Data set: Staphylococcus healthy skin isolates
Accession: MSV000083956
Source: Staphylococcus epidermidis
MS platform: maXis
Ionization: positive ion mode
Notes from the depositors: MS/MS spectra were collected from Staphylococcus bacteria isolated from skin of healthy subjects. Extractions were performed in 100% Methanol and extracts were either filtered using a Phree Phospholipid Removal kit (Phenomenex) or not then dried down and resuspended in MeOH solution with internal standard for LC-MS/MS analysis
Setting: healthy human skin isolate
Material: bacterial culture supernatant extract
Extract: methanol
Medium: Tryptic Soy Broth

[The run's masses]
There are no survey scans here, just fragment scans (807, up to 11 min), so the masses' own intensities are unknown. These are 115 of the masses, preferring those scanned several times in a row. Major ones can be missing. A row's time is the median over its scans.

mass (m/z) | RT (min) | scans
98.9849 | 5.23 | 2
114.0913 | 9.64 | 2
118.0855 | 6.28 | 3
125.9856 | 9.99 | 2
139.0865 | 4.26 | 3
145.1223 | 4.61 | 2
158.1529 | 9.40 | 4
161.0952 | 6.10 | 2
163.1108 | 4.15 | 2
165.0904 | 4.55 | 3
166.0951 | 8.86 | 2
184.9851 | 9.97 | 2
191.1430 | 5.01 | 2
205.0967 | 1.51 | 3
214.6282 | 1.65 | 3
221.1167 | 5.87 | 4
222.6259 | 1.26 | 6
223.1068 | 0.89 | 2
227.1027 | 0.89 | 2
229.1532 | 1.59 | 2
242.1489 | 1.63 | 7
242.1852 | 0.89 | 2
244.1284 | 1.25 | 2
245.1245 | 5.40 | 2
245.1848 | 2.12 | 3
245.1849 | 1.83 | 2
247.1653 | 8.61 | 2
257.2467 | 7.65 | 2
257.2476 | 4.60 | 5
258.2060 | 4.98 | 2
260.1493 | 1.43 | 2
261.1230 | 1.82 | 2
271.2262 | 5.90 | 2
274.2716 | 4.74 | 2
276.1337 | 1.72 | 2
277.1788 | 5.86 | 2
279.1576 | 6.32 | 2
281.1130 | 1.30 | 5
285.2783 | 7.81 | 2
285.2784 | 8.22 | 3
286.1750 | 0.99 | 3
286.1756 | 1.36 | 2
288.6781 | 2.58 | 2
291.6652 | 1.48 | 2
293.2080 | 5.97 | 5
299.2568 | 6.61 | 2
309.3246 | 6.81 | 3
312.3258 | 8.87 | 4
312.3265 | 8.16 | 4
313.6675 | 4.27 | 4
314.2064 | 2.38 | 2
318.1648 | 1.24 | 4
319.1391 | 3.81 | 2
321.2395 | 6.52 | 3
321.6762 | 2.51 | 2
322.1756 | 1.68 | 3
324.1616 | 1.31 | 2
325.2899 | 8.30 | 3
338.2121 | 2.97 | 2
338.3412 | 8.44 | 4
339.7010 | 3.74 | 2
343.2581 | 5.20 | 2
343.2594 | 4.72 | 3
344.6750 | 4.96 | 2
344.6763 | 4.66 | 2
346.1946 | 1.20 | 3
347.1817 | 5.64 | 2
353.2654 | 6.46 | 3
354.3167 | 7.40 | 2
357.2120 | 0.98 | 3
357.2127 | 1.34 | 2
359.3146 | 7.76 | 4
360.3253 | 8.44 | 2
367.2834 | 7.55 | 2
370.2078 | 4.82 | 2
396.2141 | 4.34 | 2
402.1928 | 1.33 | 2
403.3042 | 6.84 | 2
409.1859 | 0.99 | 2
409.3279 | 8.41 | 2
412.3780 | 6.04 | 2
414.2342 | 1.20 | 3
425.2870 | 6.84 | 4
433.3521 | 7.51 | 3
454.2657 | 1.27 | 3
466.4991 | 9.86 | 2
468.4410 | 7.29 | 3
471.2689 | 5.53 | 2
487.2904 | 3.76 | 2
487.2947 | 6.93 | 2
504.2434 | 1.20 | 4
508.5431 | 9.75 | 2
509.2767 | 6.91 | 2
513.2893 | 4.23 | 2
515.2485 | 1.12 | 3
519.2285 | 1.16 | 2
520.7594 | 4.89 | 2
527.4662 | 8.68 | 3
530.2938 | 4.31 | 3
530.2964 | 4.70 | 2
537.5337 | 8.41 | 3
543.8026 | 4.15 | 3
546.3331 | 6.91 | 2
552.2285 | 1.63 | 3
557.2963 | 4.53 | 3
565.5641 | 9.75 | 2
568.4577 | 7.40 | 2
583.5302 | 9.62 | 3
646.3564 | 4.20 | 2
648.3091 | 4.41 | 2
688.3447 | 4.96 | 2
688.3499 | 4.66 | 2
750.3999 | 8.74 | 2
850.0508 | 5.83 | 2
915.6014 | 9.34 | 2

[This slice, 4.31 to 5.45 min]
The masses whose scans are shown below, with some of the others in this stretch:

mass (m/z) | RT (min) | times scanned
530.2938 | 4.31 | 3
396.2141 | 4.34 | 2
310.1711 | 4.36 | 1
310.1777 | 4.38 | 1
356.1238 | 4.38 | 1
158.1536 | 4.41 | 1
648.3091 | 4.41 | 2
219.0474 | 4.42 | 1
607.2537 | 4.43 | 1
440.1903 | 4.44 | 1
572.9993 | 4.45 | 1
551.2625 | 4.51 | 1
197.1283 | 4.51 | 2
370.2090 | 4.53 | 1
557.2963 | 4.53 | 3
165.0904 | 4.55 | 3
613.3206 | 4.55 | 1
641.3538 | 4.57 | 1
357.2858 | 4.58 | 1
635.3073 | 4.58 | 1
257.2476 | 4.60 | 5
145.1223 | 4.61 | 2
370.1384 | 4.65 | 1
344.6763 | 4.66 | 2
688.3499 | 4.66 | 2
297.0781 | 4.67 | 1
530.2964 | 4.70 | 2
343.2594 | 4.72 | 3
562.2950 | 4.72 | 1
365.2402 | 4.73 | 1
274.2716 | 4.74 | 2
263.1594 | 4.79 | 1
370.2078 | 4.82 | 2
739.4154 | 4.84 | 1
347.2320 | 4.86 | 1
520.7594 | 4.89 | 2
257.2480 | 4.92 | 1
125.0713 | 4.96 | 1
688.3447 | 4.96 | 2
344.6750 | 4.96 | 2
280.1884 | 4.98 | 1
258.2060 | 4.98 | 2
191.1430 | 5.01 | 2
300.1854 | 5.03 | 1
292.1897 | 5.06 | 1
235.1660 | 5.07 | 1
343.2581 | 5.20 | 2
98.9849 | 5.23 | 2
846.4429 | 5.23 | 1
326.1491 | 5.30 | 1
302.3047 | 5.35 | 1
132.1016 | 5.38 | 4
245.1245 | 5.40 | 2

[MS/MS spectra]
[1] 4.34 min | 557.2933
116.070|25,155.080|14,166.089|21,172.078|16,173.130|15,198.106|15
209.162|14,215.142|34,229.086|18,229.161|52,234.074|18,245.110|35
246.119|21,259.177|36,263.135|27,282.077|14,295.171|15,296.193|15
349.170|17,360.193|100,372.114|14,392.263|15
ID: Tentative composition C29H41N4O7+. A better scan would help confirm this. Confidence 0.62.
Annotated peaks: 116.070: C5H10NO2+; 155.080: C7H11N2O2+; 198.106: C5H16N3O5+; 215.142: C15H19O+; 229.086: C14H13O3+; 229.161: C16H21O+; 259.177: C11H23N4O3+; 263.135: C9H19N4O5+; 282.077: C16H12NO4+; 295.171: C20H23O2+; 349.170: C13H25N4O7+

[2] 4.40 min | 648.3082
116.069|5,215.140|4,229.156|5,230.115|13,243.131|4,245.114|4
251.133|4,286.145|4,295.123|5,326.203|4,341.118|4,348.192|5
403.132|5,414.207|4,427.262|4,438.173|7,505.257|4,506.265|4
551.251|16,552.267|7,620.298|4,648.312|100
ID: C31H43N7NaO7+; most likely C31H43N7O7 as [M+Na]+. No structure assigned. This ion alone may not settle the call. Confidence 0.85.
Annotated peaks: 251.133: C8H19N4O5+; 648.312: C31H43N7NaO7+ (precursor)

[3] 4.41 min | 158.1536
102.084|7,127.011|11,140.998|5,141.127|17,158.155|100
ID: Composition C9H20NO+; not identified further.

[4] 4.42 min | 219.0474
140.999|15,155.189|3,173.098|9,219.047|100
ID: Tentative composition C12H11O2S+. Confidence 0.54.
Annotated peaks: 140.999: C6H5O2S+; 219.047: C12H11O2S+ (precursor)
Ranked candidates for C12H10O2S [M+H]+: Diphenylsulfone, O=S(=O)(c1ccccc1)c1ccccc1 (0.41); other (0.59)

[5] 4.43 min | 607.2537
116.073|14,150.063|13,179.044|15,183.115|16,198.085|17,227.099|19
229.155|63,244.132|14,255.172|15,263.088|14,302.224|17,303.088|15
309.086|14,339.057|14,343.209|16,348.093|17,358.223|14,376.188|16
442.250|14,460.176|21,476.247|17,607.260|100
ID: Tentative composition C30H40N4NaO6S+. This ion alone may not settle the call. Confidence 0.53.
Annotated peaks: 150.063: C5H9N3NaO+; 607.260: C30H40N4NaO6S+ (precursor)

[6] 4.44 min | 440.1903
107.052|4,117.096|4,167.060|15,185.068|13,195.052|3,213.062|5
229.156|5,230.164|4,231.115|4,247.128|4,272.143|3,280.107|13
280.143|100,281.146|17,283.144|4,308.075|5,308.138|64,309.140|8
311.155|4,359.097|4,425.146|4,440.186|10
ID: C22H26N5O5+; most likely C22H25N5O5 as [M+H]+. No structure assigned. Confidence 0.72.
Annotated peaks: 167.060: C11H7N2+; 185.068: C6H9N4O3+; 213.062: C7H9N4O4+; 283.144: C17H19N2O2+; 308.075: C15H10N5O3+
Ranked candidates for C22H25N5O5 [M+H]+: CC(C)CC(NC(=O)c1cc2c(cn1)[nH]c1ccccc12)C(=O)NC(CC(N)=O)C(=O)O (in silico) (0.18); other (0.82)

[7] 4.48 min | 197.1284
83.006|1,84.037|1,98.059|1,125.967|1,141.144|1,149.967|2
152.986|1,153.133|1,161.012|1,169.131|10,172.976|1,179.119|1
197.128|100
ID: C10H17N2O2+; most likely C10H16N2O2 as [M+H]+. No structure assigned. A better scan would help confirm this. Confidence 0.81.
Annotated peaks: 98.059: C5H8NO+; 169.131: C9H17N2O+; 179.119: C10H15N2O+; 197.128: C10H17N2O2+ (precursor)

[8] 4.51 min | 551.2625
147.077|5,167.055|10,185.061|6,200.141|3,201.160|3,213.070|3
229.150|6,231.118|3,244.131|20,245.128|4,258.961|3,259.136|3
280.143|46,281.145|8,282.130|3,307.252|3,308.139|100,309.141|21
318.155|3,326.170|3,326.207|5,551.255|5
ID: C28H35N6O6+; most likely C28H34N6O6 as [M+H]+. No structure assigned. Confidence 0.87. Class: Carboxylic acids and derivatives.
Annotated peaks: 147.077: C5H11N2O3+; 308.139: C18H18N3O2+; 551.255: C28H35N6O6+ (precursor)

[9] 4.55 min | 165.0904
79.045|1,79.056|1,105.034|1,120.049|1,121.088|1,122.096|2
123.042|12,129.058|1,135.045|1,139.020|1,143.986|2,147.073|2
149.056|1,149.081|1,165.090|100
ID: C10H13O2+; most likely C10H12O2 as [M+H]+. No structure assigned. Confidence 0.94.
Annotated peaks: 105.034: C7H5O+; 123.042: C7H7O2+; 135.045: C8H7O2+; 165.090: C10H13O2+ (precursor)
Ranked candidates for C10H12O2 [M+H]+: Propyl benzoate, CCCOC(=O)c1ccccc1 (0.39); Isopropyl benzoate, CC(C)OC(=O)c1ccccc1 (0.16); other (0.45)

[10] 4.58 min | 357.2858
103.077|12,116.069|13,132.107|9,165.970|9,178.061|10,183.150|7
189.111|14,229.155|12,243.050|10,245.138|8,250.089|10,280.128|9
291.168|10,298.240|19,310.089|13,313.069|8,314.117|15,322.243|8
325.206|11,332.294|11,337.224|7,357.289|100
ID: Tentative composition C18H37N4O3+. A better scan would help confirm this.

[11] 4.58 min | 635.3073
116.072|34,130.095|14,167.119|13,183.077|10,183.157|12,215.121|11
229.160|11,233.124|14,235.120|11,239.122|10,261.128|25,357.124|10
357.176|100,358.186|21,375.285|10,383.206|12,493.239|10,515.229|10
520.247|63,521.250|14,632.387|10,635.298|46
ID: By mass alone: 167.119 C9H15N2O+, 116.072 C5H10NO2+.

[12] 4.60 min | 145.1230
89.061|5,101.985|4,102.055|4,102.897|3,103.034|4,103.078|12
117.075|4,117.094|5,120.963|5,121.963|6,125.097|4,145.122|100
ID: Tentative composition C8H17O2+.

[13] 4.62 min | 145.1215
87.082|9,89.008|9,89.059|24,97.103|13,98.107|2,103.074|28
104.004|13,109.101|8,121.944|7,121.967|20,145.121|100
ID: C8H17O2+; most likely C8H16O2 as [M+H]+. No structure assigned. Confidence 0.96.
Annotated peaks: 87.082: C5H11O+; 103.074: C5H11O2+; 109.101: C8H13+; 145.121: C8H17O2+ (precursor)
Ranked candidates for C8H16O2 [M+H]+: octanoate, CCCCCCCC(=O)O (0.44); Hexyl acetate, CCCCCCOC(C)=O (0.09); Methyl heptanoate, CCCCCCC(=O)OC (0.06); other (0.41)

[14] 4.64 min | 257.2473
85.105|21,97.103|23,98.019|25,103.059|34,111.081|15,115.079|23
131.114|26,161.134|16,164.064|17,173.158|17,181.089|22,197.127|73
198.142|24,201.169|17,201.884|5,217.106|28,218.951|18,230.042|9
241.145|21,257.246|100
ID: Tentative composition C16H33O2+. A better scan would help confirm this. Some main peaks are unassigned, so the spectrum may be mixed.

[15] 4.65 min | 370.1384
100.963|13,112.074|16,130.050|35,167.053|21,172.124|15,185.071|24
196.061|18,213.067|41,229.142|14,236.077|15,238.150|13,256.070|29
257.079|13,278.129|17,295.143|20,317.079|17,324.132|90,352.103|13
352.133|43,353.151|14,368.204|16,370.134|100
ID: Mass differences fit CH2O2 to 324.132.

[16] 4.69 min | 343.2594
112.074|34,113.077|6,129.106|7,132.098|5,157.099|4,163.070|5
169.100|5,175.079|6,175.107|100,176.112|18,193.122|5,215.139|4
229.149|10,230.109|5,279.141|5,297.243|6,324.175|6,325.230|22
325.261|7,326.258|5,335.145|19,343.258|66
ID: Tentative composition C18H35N2O4+. A better scan would help confirm this. Confidence 0.71.
Annotated peaks: 112.074: C6H10NO+; 157.099: C7H13N2O2+; 163.070: C5H11N2O4+; 169.100: C13H13+; 175.107: C7H15N2O3+; 215.139: C10H19N2O3+; 343.258: C18H35N2O4+ (precursor)

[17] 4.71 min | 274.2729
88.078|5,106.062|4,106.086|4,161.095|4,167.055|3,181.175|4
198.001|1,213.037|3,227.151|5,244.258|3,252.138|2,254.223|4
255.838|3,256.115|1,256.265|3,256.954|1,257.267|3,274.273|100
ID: Tentative composition C16H36NO2+.

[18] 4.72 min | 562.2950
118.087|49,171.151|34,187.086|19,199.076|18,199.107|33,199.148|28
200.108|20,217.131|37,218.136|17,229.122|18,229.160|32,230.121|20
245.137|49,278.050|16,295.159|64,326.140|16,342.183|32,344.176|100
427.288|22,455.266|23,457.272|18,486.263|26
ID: By mass alone: 118.087 C5H12NO2+.

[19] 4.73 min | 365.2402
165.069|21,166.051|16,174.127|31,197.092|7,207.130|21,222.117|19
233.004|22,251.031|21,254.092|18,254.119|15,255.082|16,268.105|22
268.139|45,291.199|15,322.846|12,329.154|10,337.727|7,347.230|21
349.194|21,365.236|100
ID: Tentative composition C18H34N2NaO4+. This ion alone may not settle the call.

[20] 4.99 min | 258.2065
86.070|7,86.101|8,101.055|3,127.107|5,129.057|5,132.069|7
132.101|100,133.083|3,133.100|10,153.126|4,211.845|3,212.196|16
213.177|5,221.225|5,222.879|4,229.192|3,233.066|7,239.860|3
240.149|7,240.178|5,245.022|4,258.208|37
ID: C14H28NO3+; most likely C14H27NO3 as [M+H]+. No structure assigned. Confidence 0.92.
Annotated peaks: 132.101: C6H14NO2+; 133.100: C10H13+; 258.208: C14H28NO3+ (precursor)

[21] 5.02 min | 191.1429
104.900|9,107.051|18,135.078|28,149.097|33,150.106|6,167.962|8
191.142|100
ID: Composition C13H19O+; not identified further. Confidence 1.00.
Annotated peaks: 107.051: C7H7O+; 149.097: C10H13O+; 191.142: C13H19O+ (precursor)

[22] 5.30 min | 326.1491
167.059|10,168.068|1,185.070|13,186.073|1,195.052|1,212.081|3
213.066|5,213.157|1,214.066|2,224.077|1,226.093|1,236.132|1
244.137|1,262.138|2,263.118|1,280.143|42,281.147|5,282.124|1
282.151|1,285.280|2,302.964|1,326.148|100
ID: C18H20N3O3+; most likely C18H19N3O3 as [M+H]+. No structure assigned. Confidence 0.97.
Annotated peaks: 167.059: C11H7N2+; 185.070: C11H9N2O+; 212.081: C12H10N3O+; 213.066: C12H9N2O2+; 280.143: C17H18N3O+; 326.148: C18H20N3O3+ (precursor)
Ranked candidates for C18H19N3O3 [M+H]+: CCC(C)C(NC(=O)c1cc2c(cn1)[nH]c1ccccc12)C(=O)O (0.12); CCC(C)C(NC(=O)c1nccc2c1[nH]c1ccccc12)C(=O)O (in silico) (0.09); CC(C)CC(NC(=O)c1cc2c(cn1)[nH]c1ccccc12)C(=O)O (0.05); other (0.74)

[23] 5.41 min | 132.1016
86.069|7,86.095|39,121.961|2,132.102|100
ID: C6H14NO2+; most likely C6H13NO2 as [M+H]+. No structure assigned. Confidence 0.94. Class: Carboxylic acids and derivatives.
Annotated peaks: 86.095: C5H12N+; 132.102: C6H14NO2+ (precursor)

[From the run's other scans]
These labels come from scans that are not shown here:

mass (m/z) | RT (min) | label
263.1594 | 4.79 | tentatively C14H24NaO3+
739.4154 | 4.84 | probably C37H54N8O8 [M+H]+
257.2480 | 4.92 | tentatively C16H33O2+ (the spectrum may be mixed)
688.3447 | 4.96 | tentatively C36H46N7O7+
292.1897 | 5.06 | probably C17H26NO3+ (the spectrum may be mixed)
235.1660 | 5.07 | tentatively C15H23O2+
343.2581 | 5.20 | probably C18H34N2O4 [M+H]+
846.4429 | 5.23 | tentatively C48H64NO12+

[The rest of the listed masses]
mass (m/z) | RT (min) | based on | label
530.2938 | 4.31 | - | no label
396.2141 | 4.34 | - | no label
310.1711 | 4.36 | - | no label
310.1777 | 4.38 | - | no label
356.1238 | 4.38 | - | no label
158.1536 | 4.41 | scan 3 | probably C9H20NO+
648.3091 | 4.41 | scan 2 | probably C31H43N7O7 [M+Na]+
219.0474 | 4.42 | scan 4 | tentatively C12H11O2S+
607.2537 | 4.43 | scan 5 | tentatively C30H40N4NaO6S+
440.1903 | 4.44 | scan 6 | probably C22H25N5O5 [M+H]+
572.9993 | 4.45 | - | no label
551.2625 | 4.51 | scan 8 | probably C28H34N6O6 [M+H]+
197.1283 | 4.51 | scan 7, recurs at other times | probably C10H16N2O2 [M+H]+ (perhaps background, or a peak's tail)
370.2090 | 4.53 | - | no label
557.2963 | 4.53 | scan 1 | tentatively C29H41N4O7+
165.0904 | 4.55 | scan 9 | probably C10H12O2 [M+H]+
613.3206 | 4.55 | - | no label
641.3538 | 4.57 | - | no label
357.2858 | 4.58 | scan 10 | tentatively C18H37N4O3+
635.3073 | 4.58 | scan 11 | no label
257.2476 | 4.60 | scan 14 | tentatively C16H33O2+ (the spectrum may be mixed)
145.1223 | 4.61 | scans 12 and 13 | probably C8H16O2 [M+H]+
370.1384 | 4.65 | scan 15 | no label
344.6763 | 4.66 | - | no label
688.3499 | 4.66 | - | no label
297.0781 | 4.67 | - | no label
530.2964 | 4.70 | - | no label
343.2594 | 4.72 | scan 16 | tentatively C18H35N2O4+
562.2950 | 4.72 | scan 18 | no label
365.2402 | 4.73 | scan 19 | tentatively C18H34N2NaO4+
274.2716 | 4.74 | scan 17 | tentatively C16H36NO2+
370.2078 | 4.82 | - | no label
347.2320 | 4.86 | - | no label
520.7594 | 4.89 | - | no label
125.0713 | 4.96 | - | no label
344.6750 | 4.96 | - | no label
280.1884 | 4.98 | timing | probably [M+Na]+ of the molecule that gives 258.2060 (C14H27NO3)
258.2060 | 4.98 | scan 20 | probably C14H27NO3 [M+H]+
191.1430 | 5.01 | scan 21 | C13H19O+
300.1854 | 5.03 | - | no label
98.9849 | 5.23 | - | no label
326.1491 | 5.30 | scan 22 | probably C18H19N3O3 [M+H]+
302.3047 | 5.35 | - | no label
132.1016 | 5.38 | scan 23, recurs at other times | probably C6H13NO2 [M+H]+ (perhaps background, or a peak's tail)
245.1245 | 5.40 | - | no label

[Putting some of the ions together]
- At 4.98 min, 2 masses probably come from one molecule, C14H27NO3: 258.2060 [M+H]+ and 280.1884 [M+Na]+.